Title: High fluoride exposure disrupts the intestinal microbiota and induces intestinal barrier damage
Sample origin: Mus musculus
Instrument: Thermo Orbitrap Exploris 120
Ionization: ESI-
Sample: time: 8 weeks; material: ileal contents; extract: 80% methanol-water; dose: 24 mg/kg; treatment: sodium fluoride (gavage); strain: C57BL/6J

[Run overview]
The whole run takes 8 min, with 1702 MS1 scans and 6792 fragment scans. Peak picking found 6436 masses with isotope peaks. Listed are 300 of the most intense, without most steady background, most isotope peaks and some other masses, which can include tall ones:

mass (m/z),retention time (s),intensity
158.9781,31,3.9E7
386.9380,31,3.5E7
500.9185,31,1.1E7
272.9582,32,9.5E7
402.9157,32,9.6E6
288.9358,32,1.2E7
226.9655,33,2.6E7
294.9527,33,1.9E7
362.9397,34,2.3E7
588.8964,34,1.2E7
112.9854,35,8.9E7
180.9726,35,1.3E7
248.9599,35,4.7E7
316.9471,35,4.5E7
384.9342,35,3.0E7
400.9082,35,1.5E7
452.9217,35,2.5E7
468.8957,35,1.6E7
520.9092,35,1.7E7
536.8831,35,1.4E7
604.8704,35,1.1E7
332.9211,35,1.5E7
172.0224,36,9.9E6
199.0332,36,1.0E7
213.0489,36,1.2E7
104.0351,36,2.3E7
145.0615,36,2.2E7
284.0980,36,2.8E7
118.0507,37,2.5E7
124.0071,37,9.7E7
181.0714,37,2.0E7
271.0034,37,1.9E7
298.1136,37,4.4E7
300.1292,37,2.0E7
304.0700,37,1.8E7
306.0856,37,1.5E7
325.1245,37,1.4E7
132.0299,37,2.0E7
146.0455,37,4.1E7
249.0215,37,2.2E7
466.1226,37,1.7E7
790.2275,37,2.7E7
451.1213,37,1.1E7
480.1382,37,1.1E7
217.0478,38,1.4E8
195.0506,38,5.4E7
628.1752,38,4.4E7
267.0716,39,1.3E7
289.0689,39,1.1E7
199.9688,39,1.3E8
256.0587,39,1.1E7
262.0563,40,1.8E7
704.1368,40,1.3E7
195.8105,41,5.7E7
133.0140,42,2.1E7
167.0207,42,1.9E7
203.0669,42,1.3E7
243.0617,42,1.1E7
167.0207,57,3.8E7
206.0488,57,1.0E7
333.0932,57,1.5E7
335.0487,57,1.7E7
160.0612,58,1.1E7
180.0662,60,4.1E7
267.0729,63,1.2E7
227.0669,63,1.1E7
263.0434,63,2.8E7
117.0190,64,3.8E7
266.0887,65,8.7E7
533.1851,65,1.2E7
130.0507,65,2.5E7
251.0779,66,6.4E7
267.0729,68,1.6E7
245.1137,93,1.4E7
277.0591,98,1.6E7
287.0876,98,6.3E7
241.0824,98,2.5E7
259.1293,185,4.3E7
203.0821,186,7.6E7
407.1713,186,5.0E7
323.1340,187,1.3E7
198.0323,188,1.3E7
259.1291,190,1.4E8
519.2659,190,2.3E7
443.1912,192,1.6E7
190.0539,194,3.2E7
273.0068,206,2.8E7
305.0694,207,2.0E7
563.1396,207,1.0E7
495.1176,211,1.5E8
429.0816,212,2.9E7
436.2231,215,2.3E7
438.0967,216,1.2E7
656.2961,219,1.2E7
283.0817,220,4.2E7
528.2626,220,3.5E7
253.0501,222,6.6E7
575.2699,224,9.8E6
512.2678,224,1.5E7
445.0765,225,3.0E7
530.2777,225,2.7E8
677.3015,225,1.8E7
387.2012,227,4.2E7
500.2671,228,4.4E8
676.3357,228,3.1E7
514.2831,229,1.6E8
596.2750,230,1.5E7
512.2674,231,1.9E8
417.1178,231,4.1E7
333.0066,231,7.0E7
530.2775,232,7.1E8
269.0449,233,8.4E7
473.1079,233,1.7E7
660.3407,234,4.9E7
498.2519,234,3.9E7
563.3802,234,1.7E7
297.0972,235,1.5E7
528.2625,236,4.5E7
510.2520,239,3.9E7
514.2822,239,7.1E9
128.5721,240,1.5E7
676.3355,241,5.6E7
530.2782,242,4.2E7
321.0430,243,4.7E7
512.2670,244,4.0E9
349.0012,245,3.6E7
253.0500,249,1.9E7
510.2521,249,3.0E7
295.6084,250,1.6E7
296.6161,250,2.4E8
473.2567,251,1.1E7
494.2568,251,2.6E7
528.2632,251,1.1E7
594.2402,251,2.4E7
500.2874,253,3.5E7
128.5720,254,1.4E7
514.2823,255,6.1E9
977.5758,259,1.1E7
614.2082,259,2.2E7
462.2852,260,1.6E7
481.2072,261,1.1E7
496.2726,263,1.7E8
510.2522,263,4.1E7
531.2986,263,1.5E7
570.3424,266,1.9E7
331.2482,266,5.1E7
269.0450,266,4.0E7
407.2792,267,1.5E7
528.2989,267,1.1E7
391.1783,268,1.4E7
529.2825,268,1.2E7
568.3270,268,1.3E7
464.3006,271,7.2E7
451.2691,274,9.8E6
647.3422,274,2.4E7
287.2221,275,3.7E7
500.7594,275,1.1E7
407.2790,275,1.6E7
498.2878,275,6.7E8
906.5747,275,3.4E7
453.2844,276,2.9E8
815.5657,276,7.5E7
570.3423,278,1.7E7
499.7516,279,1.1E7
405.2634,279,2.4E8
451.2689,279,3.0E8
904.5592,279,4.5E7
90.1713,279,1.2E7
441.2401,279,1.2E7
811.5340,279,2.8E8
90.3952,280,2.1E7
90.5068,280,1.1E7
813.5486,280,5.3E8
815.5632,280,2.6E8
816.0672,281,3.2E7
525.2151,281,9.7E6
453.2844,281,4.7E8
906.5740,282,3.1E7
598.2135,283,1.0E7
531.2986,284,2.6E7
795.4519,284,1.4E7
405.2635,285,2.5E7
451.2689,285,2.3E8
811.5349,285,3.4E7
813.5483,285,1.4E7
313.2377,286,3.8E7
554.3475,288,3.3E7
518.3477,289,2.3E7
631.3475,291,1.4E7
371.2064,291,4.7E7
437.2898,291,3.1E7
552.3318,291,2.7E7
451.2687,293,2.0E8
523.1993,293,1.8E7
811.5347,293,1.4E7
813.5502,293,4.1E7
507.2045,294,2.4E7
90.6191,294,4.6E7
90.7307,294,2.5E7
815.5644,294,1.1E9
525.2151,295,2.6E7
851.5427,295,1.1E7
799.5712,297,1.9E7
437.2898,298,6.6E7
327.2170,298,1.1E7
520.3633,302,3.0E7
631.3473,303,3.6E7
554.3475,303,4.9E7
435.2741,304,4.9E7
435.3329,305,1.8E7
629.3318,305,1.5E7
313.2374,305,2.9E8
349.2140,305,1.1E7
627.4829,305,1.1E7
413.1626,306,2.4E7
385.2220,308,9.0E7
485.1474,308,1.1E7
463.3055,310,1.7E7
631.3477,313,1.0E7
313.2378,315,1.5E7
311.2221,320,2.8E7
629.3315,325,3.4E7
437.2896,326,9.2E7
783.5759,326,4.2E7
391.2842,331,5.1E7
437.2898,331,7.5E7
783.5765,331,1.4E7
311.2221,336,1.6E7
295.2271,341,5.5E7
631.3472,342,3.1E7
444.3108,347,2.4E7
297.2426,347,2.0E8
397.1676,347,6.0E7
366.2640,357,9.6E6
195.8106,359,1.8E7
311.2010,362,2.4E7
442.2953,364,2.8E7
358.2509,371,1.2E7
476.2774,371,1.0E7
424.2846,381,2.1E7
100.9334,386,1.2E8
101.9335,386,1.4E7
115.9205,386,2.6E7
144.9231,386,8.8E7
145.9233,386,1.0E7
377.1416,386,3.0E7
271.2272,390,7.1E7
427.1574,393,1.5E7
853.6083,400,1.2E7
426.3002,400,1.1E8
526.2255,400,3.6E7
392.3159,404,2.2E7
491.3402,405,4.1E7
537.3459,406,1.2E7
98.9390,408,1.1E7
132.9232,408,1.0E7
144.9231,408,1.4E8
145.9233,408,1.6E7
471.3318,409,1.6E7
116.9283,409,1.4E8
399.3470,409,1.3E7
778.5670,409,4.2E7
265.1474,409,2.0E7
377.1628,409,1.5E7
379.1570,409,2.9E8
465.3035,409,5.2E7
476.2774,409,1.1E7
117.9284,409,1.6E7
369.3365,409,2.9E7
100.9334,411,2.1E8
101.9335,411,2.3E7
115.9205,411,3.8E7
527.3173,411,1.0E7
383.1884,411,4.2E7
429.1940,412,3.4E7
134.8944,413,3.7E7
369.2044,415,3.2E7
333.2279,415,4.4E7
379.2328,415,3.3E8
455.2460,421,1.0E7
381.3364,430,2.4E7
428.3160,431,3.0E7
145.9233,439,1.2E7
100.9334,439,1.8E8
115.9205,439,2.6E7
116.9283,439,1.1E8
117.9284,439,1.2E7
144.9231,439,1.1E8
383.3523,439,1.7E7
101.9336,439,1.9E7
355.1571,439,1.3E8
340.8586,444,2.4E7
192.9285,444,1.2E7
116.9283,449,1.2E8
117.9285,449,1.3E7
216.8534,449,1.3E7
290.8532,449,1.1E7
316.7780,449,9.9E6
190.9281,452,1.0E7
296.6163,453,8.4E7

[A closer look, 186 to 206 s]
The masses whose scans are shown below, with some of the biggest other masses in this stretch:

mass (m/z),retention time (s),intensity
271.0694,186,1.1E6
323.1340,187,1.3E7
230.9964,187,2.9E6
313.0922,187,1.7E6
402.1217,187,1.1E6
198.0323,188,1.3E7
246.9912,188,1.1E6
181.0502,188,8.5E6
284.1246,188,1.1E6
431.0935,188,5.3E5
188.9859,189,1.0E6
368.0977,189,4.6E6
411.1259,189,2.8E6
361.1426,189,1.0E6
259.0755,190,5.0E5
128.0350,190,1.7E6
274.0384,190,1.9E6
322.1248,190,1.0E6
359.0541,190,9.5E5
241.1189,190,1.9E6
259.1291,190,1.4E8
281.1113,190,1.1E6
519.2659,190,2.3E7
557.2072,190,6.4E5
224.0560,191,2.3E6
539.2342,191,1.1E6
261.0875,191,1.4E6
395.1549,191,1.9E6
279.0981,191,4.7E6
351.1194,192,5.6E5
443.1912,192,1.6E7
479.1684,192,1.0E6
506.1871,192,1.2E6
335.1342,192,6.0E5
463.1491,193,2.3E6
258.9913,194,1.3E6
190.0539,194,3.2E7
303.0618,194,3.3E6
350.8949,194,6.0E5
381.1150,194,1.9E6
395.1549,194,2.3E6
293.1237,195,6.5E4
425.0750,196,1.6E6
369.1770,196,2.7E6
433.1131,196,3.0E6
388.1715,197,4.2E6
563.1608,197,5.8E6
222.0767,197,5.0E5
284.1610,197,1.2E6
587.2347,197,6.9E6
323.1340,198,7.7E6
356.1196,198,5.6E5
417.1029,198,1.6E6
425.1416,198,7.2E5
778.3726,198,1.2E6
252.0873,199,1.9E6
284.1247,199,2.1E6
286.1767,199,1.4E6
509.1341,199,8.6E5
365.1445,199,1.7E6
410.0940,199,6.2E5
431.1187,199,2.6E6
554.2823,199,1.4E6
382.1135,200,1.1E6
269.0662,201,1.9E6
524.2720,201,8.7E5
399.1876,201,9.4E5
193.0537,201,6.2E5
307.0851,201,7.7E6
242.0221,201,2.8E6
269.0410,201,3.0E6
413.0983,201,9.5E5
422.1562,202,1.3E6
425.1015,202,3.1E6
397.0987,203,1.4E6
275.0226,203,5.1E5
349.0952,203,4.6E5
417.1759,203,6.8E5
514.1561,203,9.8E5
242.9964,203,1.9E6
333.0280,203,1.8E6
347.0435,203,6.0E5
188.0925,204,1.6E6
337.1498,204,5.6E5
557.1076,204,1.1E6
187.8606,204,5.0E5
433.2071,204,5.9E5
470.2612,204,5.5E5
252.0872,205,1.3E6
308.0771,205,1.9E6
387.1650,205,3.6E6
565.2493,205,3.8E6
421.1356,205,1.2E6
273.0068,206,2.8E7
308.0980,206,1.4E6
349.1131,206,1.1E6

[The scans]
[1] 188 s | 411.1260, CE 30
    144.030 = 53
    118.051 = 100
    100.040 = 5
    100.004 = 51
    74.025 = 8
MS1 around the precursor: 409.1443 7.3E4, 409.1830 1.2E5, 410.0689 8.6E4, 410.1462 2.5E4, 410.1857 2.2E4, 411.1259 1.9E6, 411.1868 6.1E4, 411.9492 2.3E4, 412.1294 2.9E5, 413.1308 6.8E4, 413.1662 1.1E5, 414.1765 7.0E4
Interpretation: [M-H]- of C15H20N6O8, probably N6-Threonylcarbamoyladenosine, CC(O)C(NC(=O)Nc1ncnc2c1ncn2C1OC(CO)C(O)C1O)C(=O)O. Likely class: Purine nucleosides.
Ranked candidates for C15H20N6O8 [M-H]-:
N6-Threonylcarbamoyladenosine, CC(O)C(NC(=O)Nc1ncnc2c1ncn2C1OC(CO)C(O)C1O)C(=O)O (0.86)
something else (0.14)
Peak formulas, by exact mass:
74.025 C2H4NO2- glycinate
100.004 C3H2NO3-
100.040 C4H6NO2-
118.051 C4H8NO3- from *NC(C(=O)O)C(C)O
144.030 C5H6NO4- from *C(=O)NC(C(=O)O)C(C)O

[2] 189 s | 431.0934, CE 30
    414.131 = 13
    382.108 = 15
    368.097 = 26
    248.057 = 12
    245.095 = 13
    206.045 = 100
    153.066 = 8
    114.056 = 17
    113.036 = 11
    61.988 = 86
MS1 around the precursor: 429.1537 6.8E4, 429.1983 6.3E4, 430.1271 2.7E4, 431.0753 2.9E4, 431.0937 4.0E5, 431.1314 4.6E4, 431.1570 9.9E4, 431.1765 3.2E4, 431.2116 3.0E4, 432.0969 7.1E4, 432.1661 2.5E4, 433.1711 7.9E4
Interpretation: No formula scored well. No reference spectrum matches.

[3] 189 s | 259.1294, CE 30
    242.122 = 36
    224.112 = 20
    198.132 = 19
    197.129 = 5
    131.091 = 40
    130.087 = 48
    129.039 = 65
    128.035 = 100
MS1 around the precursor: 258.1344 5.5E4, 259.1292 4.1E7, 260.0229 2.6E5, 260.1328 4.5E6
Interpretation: Likely formula C11H20N2O5 ([M-H]-, ion C11H19N2O5-). Much of the strong signal is not assigned to this ion.

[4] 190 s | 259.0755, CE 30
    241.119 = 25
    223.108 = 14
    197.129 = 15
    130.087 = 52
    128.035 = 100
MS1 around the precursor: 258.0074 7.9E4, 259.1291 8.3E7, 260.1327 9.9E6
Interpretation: Tentatively PyroGlu-Met, CSCCC(NC(=O)C1CCC(=O)N1)C(=O)O or a related isomer (C10H16N2O4S, [M-H]-). Likely class: Carboxylic acids and derivatives. A better scan would help confirm this. The spectrum may be mixed.
Peak formulas, by exact mass:
128.035 C5H6NO3- loss of C5H9NOS
130.087 C6H12NO2- loss of C4H3NO2S

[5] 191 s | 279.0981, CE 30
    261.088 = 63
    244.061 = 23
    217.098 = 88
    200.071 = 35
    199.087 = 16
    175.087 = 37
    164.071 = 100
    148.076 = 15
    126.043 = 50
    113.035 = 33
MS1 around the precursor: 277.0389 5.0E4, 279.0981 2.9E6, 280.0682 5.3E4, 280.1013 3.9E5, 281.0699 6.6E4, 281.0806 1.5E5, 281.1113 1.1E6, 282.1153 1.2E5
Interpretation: C13H16N2O5, seen as [M-H]-. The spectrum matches Asp-Phe, c1(CC(N=C(O)C(N)CC(=O)O)C(=O)O)ccccc1 (MSI level 2). Compound class: Carboxylic acids and derivatives.
Peak formulas, by exact mass:
113.035 C4H5N2O2- loss of C9H10O3
126.043 C5H6N2O2-•
148.076 C9H10NO- loss of C4H5NO4
164.071 C9H10NO2- loss of C4H5NO3
175.087 C10H11N2O- loss of C3H4O4
199.087 C12H11N2O- loss of CH4O4
200.071 C12H10NO2- loss of CH5NO3
217.098 C12H13N2O2- loss of CH2O3
244.061 C13H10NO4- loss of H2O + NH3
261.088 C13H13N2O4- loss of H2O

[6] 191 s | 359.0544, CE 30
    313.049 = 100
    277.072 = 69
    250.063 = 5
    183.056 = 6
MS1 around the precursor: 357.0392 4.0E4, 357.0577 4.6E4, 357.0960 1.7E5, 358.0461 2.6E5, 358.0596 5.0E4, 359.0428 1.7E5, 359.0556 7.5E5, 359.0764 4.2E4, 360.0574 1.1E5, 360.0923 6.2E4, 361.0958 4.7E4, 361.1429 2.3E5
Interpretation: Mass differences fit CH2O2 to 313.049. Tentative formulas, best first: C15H12N4O5P- 0.17. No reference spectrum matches.

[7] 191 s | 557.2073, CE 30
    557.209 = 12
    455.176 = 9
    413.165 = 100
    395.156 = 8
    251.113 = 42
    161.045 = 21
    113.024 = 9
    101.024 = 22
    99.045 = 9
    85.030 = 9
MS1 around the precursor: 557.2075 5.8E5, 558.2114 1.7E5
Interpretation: Likely formula C22H38O16 ([M-H]-, ion C22H37O16-). Likely class: Saccharolipids.
Peak formulas, by exact mass:
85.030 C4H5O2-
99.045 C5H7O2-
101.024 C4H5O3-
113.024 C5H5O3-
161.045 C6H9O5-
251.113 C10H19O7-
395.156 C16H27O11- loss of C6H10O5
413.165 C16H29O12- loss of C6H8O4
455.176 C18H31O13- loss of C4H6O3
557.209 C22H37O16- (precursor)

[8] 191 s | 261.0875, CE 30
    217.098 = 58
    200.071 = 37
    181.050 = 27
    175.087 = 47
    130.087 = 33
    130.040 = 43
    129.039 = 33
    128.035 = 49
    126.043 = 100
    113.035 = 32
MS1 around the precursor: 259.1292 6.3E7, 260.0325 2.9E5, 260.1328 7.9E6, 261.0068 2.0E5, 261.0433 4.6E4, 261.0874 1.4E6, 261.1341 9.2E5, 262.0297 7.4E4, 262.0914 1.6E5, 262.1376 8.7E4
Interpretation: Appears at about the same time as scan 5, and together they fit one molecule, C13H16N2O5, as [M-H]- there and [M-H-H2O]- here. That would make the ion C13H13N2O4-.
Ranked candidates for C13H14N2O4 [M-H]-:
O=C(O)CC1NC(=O)C(Cc2ccccc2)NC1=O (0.38)
2-(3-amino-2,5-dioxopyrrolidin-1-yl)-3-phenylpropanoic acid, NC1CC(=O)N(C(Cc2ccccc2)C(=O)O)C1=O (0.06)
something else (0.56)
Peak formulas, by exact mass:
113.035 C4H5N2O2- loss of C9H8O2
126.043 C5H6N2O2-•
128.035 C5H6NO3- loss of C8H7NO
175.087 C10H11N2O- loss of C3H2O3
181.050 C9H9O4- loss of C4H4N2
200.071 C12H10NO2- loss of CH3NO2
217.098 C12H13N2O2- loss of CO2

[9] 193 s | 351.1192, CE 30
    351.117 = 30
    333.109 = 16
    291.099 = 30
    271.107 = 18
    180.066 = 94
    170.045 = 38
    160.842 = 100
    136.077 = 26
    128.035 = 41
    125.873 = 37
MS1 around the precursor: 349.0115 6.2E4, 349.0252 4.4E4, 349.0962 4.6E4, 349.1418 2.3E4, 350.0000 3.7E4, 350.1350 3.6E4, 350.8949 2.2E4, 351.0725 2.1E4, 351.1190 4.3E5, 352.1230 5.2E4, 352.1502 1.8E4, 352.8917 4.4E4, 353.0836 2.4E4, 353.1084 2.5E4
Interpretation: Ion formula C16H19N2O7-; adduct and structure open. Likely class: Carboxylic acids and derivatives.
Peak formulas, by exact mass:
128.035 C5H6NO3-
136.077 C8H10NO-
170.045 C7H8NO4- loss of C9H11NO3
180.066 C9H10NO3- loss of C7H9NO4
291.099 C14H15N2O5- loss of C2H4O2
333.109 C16H17N2O6- loss of H2O
351.117 C16H19N2O7- (precursor)

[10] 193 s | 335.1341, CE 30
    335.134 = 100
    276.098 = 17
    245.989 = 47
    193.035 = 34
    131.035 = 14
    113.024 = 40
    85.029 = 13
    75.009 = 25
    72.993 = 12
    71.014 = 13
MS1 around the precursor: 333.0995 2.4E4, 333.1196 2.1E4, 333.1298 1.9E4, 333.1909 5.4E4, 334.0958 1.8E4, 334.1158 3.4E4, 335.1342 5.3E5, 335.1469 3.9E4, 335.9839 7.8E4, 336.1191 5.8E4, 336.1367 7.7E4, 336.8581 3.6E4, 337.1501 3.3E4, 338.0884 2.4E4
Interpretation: Likely formula C14H24O9 ([M-H]-, ion C14H23O9-).
Peak formulas, by exact mass:
71.014 C3H3O2-
72.993 C2HO3-
75.009 C2H3O3-
85.029 C4H5O2-
113.024 C5H5O3-
131.035 C5H7O4-
193.035 C6H9O7- loss of C8H14O2
335.134 C14H23O9- (precursor)

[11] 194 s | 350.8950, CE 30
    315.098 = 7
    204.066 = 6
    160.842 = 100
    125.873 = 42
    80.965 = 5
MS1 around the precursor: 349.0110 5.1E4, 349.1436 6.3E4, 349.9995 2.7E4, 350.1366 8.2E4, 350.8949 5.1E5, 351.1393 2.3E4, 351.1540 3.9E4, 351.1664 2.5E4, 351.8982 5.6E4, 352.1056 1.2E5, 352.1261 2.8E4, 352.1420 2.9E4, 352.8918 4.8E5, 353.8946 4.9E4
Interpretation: Likely inorganic or metal-containing ion.

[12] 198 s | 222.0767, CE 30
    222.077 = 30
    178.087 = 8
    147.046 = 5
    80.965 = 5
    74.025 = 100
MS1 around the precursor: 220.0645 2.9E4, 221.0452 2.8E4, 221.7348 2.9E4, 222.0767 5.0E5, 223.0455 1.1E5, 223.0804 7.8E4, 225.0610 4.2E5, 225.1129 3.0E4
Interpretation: [M-H]- of C11H13NO4, probably 2-[3-(4-hydroxyphenyl)propanoylamino]acetic acid, O=C(O)CNC(=O)CCc1ccc(O)cc1. Likely class: Carboxylic acids and derivatives.
Ranked candidates for C11H13NO4 [M-H]-:
2-[3-(4-hydroxyphenyl)propanoylamino]acetic acid, O=C(O)CNC(=O)CCc1ccc(O)cc1 (0.77)
something else (0.23)
Peak formulas, by exact mass:
74.025 C2H4NO2- glycinate
147.046 C9H7O2- from *C(=O)CCc1ccc(O)cc1
178.087 C10H12NO2- loss of CO2
222.077 C11H12NO4- (precursor)

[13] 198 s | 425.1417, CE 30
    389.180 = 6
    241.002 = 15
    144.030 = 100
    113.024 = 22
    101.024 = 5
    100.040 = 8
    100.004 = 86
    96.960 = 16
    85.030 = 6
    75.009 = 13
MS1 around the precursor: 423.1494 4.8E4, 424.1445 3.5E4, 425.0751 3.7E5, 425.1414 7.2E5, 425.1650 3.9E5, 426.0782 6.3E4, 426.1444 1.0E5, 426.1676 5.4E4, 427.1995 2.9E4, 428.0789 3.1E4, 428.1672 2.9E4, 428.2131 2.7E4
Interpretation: Ion formula C18H26NaO10-; adduct and structure open. This ion alone may not settle the call. Much of the strong signal is not assigned to this ion. The spectrum may be mixed.

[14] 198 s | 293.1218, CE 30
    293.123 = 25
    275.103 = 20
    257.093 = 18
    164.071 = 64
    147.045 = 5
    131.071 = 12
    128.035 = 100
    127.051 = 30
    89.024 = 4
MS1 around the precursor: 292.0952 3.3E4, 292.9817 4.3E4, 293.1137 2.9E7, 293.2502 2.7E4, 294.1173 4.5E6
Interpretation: No formula scored well. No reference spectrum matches. The spectrum may be mixed.

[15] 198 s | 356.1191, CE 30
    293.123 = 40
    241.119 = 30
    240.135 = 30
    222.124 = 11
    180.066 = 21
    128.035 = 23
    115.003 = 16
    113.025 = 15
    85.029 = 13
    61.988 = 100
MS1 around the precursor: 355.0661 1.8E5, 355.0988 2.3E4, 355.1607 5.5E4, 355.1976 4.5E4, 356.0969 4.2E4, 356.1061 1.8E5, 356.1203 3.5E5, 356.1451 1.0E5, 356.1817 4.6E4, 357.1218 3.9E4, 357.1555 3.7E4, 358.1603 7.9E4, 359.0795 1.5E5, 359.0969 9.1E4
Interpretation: No formula scored well. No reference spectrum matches. The spectrum may be mixed.

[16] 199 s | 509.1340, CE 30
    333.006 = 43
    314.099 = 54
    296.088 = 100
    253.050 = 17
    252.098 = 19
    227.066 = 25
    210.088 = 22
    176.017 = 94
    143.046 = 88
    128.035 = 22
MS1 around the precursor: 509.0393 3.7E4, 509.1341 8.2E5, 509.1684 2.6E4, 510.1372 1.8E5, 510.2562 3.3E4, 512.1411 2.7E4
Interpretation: No formula scored well. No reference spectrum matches.

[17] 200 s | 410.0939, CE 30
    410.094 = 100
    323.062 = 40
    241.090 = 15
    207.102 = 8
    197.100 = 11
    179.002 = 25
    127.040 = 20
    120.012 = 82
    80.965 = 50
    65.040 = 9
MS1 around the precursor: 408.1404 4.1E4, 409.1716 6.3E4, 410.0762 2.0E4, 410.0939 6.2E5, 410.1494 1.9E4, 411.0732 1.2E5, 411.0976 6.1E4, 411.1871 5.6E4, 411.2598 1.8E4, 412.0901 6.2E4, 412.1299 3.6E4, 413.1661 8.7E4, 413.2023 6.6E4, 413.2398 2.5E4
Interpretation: Tentative formulas, best first: C15H24NO8S2- 0.19. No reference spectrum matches.

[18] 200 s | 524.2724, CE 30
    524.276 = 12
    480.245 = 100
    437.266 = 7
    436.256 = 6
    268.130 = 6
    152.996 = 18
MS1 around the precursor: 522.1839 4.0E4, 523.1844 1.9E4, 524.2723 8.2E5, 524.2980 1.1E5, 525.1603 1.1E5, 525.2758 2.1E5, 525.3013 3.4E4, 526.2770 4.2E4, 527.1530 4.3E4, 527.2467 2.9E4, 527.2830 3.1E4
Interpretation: Likely formula C24H39N5O8 ([M-H]-, ion C24H38N5O8-).
Peak formulas, by exact mass:
268.130 C12H18N3O4-
436.256 C21H34N5O5- loss of C3H4O3
437.266 C23H37N2O6- loss of CHN3O2
480.245 C22H34N5O7- loss of C2H4O
524.276 C24H38N5O8- (precursor)

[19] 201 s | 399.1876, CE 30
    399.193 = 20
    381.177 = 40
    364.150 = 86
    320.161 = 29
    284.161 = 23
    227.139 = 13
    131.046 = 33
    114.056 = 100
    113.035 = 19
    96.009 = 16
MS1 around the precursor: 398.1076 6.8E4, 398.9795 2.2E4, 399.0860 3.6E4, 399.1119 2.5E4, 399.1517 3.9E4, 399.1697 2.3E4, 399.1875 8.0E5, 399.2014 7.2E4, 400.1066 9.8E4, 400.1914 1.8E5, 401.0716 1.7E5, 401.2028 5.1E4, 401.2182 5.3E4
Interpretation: Likely formula C17H28N4O7 ([M-H]-, ion C17H27N4O7-). Likely class: Polypeptides.
Ranked candidates for C17H28N4O7 [M-H]-:
CCC(C)C(NC(=O)CNC(=O)C(N)CC(=O)O)C(=O)N1CCCC1C(=O)O (in silico) (0.09)
CC(C)CC(NC(=O)CNC(=O)C(N)CC(=O)O)C(=O)N1CCCC1C(=O)O (in silico) (0.07)
something else (0.84)
Peak formulas, by exact mass:
96.009 C4H2NO2-
113.035 C4H5N2O2-
114.056 C5H8NO2-
131.046 C4H7N2O3-
227.139 C11H19N2O3- loss of C6H8N2O4
284.161 C13H22N3O4- loss of C4H5NO3
320.161 C16H22N3O4- loss of CH5NO3
364.150 C17H22N3O6- loss of H2O + NH3
381.177 C17H25N4O6- loss of H2O

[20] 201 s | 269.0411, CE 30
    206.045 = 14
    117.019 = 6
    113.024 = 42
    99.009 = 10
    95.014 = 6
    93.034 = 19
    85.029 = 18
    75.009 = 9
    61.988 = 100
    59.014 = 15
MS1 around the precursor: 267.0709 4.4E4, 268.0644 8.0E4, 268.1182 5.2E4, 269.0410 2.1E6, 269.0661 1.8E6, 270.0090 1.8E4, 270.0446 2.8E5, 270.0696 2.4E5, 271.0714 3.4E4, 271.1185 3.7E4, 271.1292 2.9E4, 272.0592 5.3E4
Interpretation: Best ion formula, uncertain: C10H9N2O7-. A better scan would help confirm this.
Peak formulas, by exact mass:
59.014 C2H3O2-
75.009 C2H3O3- loss of C8H6N2O4
85.029 C4H5O2- loss of C6H4N2O5
93.034 C6H5O- loss of C4H4N2O6
95.014 C5H3O2- loss of C5H6N2O5
99.009 C4H3O3- loss of C6H6N2O4
113.024 C5H5O3- loss of C5H4N2O4
117.019 C4H5O4- loss of C6H4N2O3

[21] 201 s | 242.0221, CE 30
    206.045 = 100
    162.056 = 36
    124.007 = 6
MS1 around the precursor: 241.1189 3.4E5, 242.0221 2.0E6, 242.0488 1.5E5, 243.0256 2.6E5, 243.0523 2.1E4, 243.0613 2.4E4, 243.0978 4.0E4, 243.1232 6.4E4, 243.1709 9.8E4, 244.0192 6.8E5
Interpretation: Ion formula C10H9ClNO4-; adduct and structure open.
Peak formulas, by exact mass:
162.056 C9H8NO2- loss of CHClO2
206.045 C10H8NO4- loss of HCl

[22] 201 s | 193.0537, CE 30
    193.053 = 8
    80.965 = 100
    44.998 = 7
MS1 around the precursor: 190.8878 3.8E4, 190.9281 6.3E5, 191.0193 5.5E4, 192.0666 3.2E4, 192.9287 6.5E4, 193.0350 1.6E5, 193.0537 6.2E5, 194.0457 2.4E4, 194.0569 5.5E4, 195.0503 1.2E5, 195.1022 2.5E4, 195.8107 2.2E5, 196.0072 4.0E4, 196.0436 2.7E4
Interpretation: Likely formula C7H14O4S ([M-H]-, ion C7H13O4S-).
Ranked candidates for C7H14O4S [M-H]-:
3-oxoheptane-1-sulfonic acid, CCCCC(=O)CCS(=O)(=O)O (0.39)
CC(C)CC(=O)CCS(=O)(=O)O (in silico) (0.04)
1-oxoheptane-1-sulfonic acid, CCCCCCC(=O)S(=O)(=O)O (0.03)
something else (0.54)
Peak formulas, by exact mass:
44.998 CHO2- loss of C6H12O2S
80.965 HO3S- loss of C7H12O
193.053 C7H13O4S- (precursor)

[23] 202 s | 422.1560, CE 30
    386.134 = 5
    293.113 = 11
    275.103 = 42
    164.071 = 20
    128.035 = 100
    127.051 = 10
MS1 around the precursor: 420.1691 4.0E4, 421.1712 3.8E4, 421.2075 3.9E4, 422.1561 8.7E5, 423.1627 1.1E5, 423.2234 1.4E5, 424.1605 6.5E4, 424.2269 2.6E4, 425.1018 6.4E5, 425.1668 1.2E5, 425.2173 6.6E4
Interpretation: Likely formula C19H25N3O8 ([M-H]-, ion C19H24N3O8-). Likely class: Carboxylic acids and derivatives.
Ranked candidates for C19H25N3O8 [M-H]-:
Glu-Glu-Phe, NC(CCC(=O)O)C(=O)NC(CCC(=O)O)C(=O)NC(Cc1ccccc1)C(=O)O (0.23)
NC(CCC(=O)NC(CCC(=O)O)C(=O)NC(Cc1ccccc1)C(=O)O)C(=O)O (in silico) (0.06)
something else (0.71)
Peak formulas, by exact mass:
127.051 C5H7N2O2-
128.035 C5H6NO3-
164.071 C9H10NO2-
275.103 C14H15N2O4- loss of C5H9NO4
293.113 C14H17N2O5- loss of C5H7NO3
386.134 C19H20N3O6- loss of 2 H2O

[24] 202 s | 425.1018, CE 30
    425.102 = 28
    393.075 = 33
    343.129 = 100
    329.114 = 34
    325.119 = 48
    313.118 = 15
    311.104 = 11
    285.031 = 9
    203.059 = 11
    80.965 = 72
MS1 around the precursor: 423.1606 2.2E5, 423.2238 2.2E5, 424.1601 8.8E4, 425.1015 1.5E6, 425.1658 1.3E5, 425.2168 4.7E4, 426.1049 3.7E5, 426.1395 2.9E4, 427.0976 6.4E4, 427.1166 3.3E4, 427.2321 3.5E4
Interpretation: Likely formula C18H22N2O8S ([M-H]-, ion C18H21N2O8S-).
Peak formulas, by exact mass:
80.965 HO3S-
203.059 C11H9NO3-•
311.104 C17H15N2O4-
313.118 C17H17N2O4- loss of CH4O4S
325.119 C18H17N2O4-
329.114 C17H17N2O5- loss of CH4O3S
343.129 C18H19N2O5- loss of H2O3S
393.075 C17H17N2O7S- loss of CH4O
425.102 C18H21N2O8S- (precursor)

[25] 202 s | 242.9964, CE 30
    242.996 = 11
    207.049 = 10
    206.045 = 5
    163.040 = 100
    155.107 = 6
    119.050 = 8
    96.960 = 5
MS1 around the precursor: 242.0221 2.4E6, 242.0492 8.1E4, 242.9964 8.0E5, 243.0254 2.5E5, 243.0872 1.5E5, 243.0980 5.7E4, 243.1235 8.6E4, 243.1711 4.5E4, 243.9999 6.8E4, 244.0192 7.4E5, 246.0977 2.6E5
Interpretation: Likely formula C9H8O6S ([M-H]-, ion C9H7O6S-). Likely class: Cinnamic acids and derivatives.
Peak formulas, by exact mass:
96.960 HO4S- loss of C9H6O2
119.050 C8H7O- loss of CO5S
163.040 C9H7O3- loss of SO3
242.996 C9H7O6S- (precursor)

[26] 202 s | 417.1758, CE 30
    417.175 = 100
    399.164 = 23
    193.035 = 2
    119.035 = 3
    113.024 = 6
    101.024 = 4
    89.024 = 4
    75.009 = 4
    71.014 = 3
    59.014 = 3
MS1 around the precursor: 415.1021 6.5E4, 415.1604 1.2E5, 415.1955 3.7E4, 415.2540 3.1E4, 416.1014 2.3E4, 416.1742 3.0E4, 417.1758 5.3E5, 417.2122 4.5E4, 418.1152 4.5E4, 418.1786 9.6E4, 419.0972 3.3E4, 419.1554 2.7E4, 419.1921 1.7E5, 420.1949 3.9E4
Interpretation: Likely formula C19H30O10 ([M-H]-, ion C19H29O10-).
Peak formulas, by exact mass:
59.014 C2H3O2-
71.014 C3H3O2-
75.009 C2H3O3-
89.024 C3H5O3-
101.024 C4H5O3-
113.024 C5H5O3-
119.035 C4H7O4-
193.035 C6H9O7-
399.164 C19H27O9- loss of H2O
417.175 C19H29O10- (precursor)

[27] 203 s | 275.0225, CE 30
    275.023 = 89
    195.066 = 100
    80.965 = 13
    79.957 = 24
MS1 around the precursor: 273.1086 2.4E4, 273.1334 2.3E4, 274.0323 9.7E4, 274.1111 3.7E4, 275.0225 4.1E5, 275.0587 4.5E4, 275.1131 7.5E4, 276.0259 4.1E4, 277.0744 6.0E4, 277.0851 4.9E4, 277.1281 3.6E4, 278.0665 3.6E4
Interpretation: [M-H]- of C10H12O7S; best candidate, uncertain: Dihydro-ferulic acid sulfate, COc1cc(CCC(=O)O)ccc1OS(=O)(=O)O. Likely class: Phenylpropanoic acids.
Ranked candidates for C10H12O7S [M-H]-:
Dihydro-ferulic acid sulfate, COc1cc(CCC(=O)O)ccc1OS(=O)(=O)O (0.56)
something else (0.44)
Peak formulas, by exact mass:
80.965 HO3S- loss of C10H10O4
195.066 C10H11O4- loss of SO3
275.023 C10H11O7S- (precursor)

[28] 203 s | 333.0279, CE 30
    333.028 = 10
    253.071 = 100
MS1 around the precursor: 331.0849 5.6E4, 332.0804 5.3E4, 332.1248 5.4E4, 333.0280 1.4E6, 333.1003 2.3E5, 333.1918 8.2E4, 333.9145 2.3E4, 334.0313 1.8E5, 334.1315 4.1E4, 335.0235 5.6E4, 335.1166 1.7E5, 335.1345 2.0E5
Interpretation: Likely formula C12H14O9S ([M-H]-, ion C12H13O9S-).
Ranked candidates for C12H14O9S [M-H]-:
O=C(C=Cc1ccc(O)c(O)c1)OCC(CO)OS(=O)(=O)O (in silico) (0.07)
O=C(C=Cc1ccc(O)c(O)c1)OCC(O)COS(=O)(=O)O (in silico) (0.05)
something else (0.88)
Peak formulas, by exact mass:
253.071 C12H13O6- loss of SO3
333.028 C12H13O9S- (precursor)

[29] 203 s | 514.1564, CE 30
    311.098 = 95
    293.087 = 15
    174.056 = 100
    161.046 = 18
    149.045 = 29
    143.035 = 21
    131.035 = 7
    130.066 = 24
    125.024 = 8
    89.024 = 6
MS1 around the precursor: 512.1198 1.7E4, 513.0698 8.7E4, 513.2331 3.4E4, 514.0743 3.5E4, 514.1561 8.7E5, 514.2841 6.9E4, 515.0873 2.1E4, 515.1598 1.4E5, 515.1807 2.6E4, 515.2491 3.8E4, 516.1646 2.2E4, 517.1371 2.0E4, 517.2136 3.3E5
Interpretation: Ion formula C22H28NO13-; adduct and structure open. Likely class: Indoles and derivatives.
Peak formulas, by exact mass:
89.024 C3H5O3-
125.024 C6H5O3-
130.066 C9H8N-
131.035 C5H7O4-
143.035 C6H7O4-
149.045 C5H9O5-
161.046 C6H9O5-
174.056 C10H8NO2-
293.087 C11H17O9-
311.098 C11H19O10-

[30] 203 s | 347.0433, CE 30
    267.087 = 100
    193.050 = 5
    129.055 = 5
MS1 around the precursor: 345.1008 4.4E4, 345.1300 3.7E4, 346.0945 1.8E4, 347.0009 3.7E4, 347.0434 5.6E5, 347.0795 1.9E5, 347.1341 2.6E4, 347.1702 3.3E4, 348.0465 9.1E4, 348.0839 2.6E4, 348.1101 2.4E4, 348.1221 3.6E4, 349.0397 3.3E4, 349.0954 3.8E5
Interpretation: Ion formula C13H15O9S-; adduct and structure open.
Peak formulas, by exact mass:
129.055 C6H9O3-
193.050 C10H9O4- loss of C3H6O5S
267.087 C13H15O6- loss of SO3

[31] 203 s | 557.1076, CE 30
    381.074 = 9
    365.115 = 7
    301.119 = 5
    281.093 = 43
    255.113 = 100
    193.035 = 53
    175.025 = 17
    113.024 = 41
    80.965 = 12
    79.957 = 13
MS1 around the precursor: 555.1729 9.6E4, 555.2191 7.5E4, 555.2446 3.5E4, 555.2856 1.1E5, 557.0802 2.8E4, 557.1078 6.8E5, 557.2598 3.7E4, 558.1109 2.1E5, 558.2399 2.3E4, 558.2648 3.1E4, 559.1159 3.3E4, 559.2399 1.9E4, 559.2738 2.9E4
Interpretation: Tentative formulas, best first: C22H25N2O13S- 0.34. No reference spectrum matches.

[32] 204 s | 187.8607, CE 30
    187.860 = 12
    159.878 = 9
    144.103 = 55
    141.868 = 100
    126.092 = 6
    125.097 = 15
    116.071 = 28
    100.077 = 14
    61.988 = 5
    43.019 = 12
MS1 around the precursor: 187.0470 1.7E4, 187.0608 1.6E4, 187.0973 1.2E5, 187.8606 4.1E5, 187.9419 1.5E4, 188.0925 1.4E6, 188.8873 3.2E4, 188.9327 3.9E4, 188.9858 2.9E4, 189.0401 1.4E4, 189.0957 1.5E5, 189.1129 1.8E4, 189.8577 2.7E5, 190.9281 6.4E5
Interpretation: Likely inorganic or metal-containing ion. A better scan would help confirm this. The spectrum may be mixed.

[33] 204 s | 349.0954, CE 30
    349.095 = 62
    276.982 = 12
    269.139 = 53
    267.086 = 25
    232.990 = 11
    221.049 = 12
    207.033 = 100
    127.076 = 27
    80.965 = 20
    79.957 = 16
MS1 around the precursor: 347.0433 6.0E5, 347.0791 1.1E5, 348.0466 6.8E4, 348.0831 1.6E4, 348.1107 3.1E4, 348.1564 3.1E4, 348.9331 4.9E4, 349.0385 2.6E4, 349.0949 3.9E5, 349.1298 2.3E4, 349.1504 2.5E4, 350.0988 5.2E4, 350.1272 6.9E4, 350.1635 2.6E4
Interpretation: Level 4: C14H22O8S | [M-H]-.
Peak formulas, by exact mass:
80.965 HO3S-
127.076 C7H11O2-
207.033 C7H11O5S- loss of C7H10O3
221.049 C8H13O5S- loss of C6H8O3
267.086 C13H15O6-
269.139 C14H21O5- loss of SO3
349.095 C14H21O8S- (precursor)

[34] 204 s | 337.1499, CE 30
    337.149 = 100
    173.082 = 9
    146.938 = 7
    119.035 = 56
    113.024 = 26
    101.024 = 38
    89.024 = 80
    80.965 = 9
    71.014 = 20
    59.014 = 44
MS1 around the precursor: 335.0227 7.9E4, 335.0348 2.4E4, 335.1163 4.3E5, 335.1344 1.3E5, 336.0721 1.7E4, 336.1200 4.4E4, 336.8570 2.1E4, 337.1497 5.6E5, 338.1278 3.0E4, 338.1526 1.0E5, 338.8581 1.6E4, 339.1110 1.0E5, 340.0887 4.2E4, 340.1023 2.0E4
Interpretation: Likely formula C14H26O9 ([M-H]-, ion C14H25O9-).
Peak formulas, by exact mass:
59.014 C2H3O2-
71.014 C3H3O2-
89.024 C3H5O3-
101.024 C4H5O3-
113.024 C5H5O3-
119.035 C4H7O4-
173.082 C8H13O4- loss of C6H12O5
337.149 C14H25O9- (precursor)

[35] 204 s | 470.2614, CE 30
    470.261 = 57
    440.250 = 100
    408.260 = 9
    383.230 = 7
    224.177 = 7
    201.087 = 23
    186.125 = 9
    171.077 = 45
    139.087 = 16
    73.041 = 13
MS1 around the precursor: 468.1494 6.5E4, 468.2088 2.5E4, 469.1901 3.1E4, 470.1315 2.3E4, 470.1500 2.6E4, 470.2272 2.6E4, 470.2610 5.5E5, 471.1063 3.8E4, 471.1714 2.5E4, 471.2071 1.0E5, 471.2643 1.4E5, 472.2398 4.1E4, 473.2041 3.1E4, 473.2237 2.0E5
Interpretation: Likely formula C21H37N5O7 ([M-H]-, ion C21H36N5O7-).
Peak formulas, by exact mass:
73.041 C2H5N2O-
139.087 C7H11N2O-
171.077 C7H11N2O3-
186.125 C8H16N3O2-
201.087 C8H13N2O4-
224.177 C12H22N3O-
408.260 C20H34N5O4- loss of CH2O3
440.250 C20H34N5O6- loss of CH2O
470.261 C21H36N5O7- (precursor)

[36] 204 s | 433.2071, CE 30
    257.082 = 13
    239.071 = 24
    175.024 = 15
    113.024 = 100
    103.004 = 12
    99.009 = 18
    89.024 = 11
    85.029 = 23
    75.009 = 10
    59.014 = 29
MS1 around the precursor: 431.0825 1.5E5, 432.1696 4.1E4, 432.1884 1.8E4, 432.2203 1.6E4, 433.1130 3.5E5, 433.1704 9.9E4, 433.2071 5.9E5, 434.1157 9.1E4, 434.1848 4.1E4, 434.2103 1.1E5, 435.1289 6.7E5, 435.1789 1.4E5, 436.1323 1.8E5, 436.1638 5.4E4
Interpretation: Ion formula C20H33O10-; adduct and structure open.
Peak formulas, by exact mass:
59.014 C2H3O2-
75.009 C2H3O3-
85.029 C4H5O2-
89.024 C3H5O3-
99.009 C4H3O3-
103.004 C3H3O4-
113.024 C5H5O3-
175.024 C6H7O6-

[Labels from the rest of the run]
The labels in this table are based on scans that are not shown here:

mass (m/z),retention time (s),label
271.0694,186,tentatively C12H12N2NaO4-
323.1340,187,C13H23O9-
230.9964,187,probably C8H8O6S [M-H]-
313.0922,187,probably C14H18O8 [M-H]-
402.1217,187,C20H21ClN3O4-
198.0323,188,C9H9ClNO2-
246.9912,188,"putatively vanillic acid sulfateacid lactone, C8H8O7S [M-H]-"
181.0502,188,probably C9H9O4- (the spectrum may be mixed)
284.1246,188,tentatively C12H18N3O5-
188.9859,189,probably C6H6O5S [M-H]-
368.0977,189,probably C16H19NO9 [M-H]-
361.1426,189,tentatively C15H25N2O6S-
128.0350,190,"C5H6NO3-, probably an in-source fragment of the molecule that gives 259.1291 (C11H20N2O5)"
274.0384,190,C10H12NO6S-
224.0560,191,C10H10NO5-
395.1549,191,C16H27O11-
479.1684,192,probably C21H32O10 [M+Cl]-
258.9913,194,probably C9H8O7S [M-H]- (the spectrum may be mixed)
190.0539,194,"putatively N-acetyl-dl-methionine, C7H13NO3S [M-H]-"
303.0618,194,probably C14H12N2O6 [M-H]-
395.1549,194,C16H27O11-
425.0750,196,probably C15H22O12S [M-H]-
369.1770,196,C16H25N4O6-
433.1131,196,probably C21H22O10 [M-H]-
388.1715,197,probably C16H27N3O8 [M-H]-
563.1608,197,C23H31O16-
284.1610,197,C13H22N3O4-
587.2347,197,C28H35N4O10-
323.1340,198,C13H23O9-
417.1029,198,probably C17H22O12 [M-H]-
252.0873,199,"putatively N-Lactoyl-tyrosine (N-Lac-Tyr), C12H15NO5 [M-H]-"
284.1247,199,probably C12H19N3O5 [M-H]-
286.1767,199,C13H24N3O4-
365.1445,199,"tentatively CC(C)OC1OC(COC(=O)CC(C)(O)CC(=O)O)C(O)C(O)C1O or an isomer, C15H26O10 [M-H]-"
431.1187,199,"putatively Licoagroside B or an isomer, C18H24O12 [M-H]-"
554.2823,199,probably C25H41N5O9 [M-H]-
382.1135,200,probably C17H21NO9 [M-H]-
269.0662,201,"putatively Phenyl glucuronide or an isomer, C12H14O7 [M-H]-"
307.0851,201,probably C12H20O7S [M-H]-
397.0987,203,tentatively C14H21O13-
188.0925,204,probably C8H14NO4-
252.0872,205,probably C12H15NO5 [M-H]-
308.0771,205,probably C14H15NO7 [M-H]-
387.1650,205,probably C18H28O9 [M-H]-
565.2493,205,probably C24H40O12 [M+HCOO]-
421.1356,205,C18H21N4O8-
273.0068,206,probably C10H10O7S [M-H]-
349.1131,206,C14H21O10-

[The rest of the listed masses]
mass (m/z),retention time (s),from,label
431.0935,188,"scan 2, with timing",probably [M+NO3]- of the molecule that gives 368.0977 (C16H19NO9)
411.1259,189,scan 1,"likely N6-Threonylcarbamoyladenosine, C15H20N6O8 [M-H]-"
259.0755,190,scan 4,"tentatively PyroGlu-Met or an isomer, C10H16N2O4S [M-H]- (the spectrum may be mixed)"
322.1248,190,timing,probably [M+NO3]- of the molecule that gives 259.1291 (C11H20N2O5)
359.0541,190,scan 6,no label
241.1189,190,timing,probably [M-H-H2O]- of the molecule that gives 259.1291 (C11H20N2O5)
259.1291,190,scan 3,probably C11H20N2O5 [M-H]- (the spectrum may be mixed)
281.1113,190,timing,probably [M+Na-2H]- of the molecule that gives 259.1291 (C11H20N2O5)
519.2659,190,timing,probably [2M-H]- of the molecule that gives 259.1291 (C11H20N2O5)
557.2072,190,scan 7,probably C22H38O16 [M-H]-
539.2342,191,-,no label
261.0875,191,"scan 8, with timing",probably [M-H-H2O]- of the molecule that gives 279.0981 (putatively Asp-Phe)
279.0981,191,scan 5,"putatively Asp-Phe, C13H16N2O5 [M-H]-"
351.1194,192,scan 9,C16H19N2O7-
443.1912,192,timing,probably [M-H]- of the molecule that gives 479.1684 (C21H32O10)
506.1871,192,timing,probably [M+NO3]- of the molecule that gives 479.1684 (C21H32O10)
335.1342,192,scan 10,probably C14H24O9 [M-H]-
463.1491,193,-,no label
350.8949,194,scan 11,probably an inorganic or metal-containing ion
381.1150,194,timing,probably [2M-H]- of the molecule that gives 190.0539 (putatively N-acetyl-dl-methionine)
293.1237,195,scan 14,no label
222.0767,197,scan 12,"likely 2-[3-(4-hydroxyphenyl)propanoylamino]acetic acid, C11H13NO4 [M-H]-"
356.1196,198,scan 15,no label
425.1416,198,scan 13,probably C18H26NaO10- (the spectrum may be mixed)
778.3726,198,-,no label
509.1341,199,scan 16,no label
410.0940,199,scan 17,no label
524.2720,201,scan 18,probably C24H39N5O8 [M-H]-
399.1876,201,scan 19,probably C17H28N4O7 [M-H]-
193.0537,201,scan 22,probably C7H14O4S [M-H]-
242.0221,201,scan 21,"C10H9ClNO4-, which with 269.0410 and 413.0983 fits [M+Cl]- of C10H9NO4"
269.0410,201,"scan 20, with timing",probably [M+NO3]- of the molecule that gives 242.0221 (C10H9NO4)
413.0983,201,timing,probably [2M-H]- of the molecule that gives 242.0221 (C10H9NO4)
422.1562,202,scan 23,probably C19H25N3O8 [M-H]-
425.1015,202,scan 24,probably C18H22N2O8S [M-H]-
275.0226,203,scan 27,"tentatively Dihydro-ferulic acid sulfate, C10H12O7S [M-H]-"
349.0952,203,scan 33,probably C14H22O8S [M-H]-
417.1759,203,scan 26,probably C19H30O10 [M-H]-
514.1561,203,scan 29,C22H28NO13-
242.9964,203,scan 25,probably C9H8O6S [M-H]-
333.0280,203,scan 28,probably C12H14O9S [M-H]-
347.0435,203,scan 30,C13H15O9S-
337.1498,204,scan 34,probably C14H26O9 [M-H]-
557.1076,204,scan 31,no label
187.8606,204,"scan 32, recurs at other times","probably an inorganic or metal-containing ion (perhaps background, or a peak's tail)"
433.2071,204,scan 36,C20H33O10-
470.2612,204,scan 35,probably C21H37N5O7 [M-H]-
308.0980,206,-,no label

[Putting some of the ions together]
- At 189 s, 2 masses probably come from one molecule, C16H19NO9: 368.0977 [M-H]- and 431.0935 [M+NO3]-.
- At 190 s, 6 masses probably come from one molecule, C11H20N2O5: 259.1291 [M-H]-, 322.1248 [M+NO3]-, 281.1113 [M+Na-2H]-, 241.1189 [M-H-H2O]-, 519.2659 [2M-H]- and 128.0350 fragment.
- At 191 s, 2 masses probably come from one molecule, putatively Asp-Phe (C13H16N2O5): 279.0981 [M-H]- and 261.0875 [M-H-H2O]-.
- At 192 s, 3 masses probably come from one molecule, C21H32O10: 479.1684 [M+Cl]-, 443.1912 [M-H]- and 506.1871 [M+NO3]-.
- At 194 s, 2 masses probably come from one molecule, putatively N-acetyl-dl-methionine (C7H13NO3S): 190.0539 [M-H]- and 381.1150 [2M-H]-.
- At 201 s, 3 masses probably come from one molecule, C10H9NO4: 242.0221 [M+Cl]-, 269.0410 [M+NO3]- and 413.0983 [2M-H]-.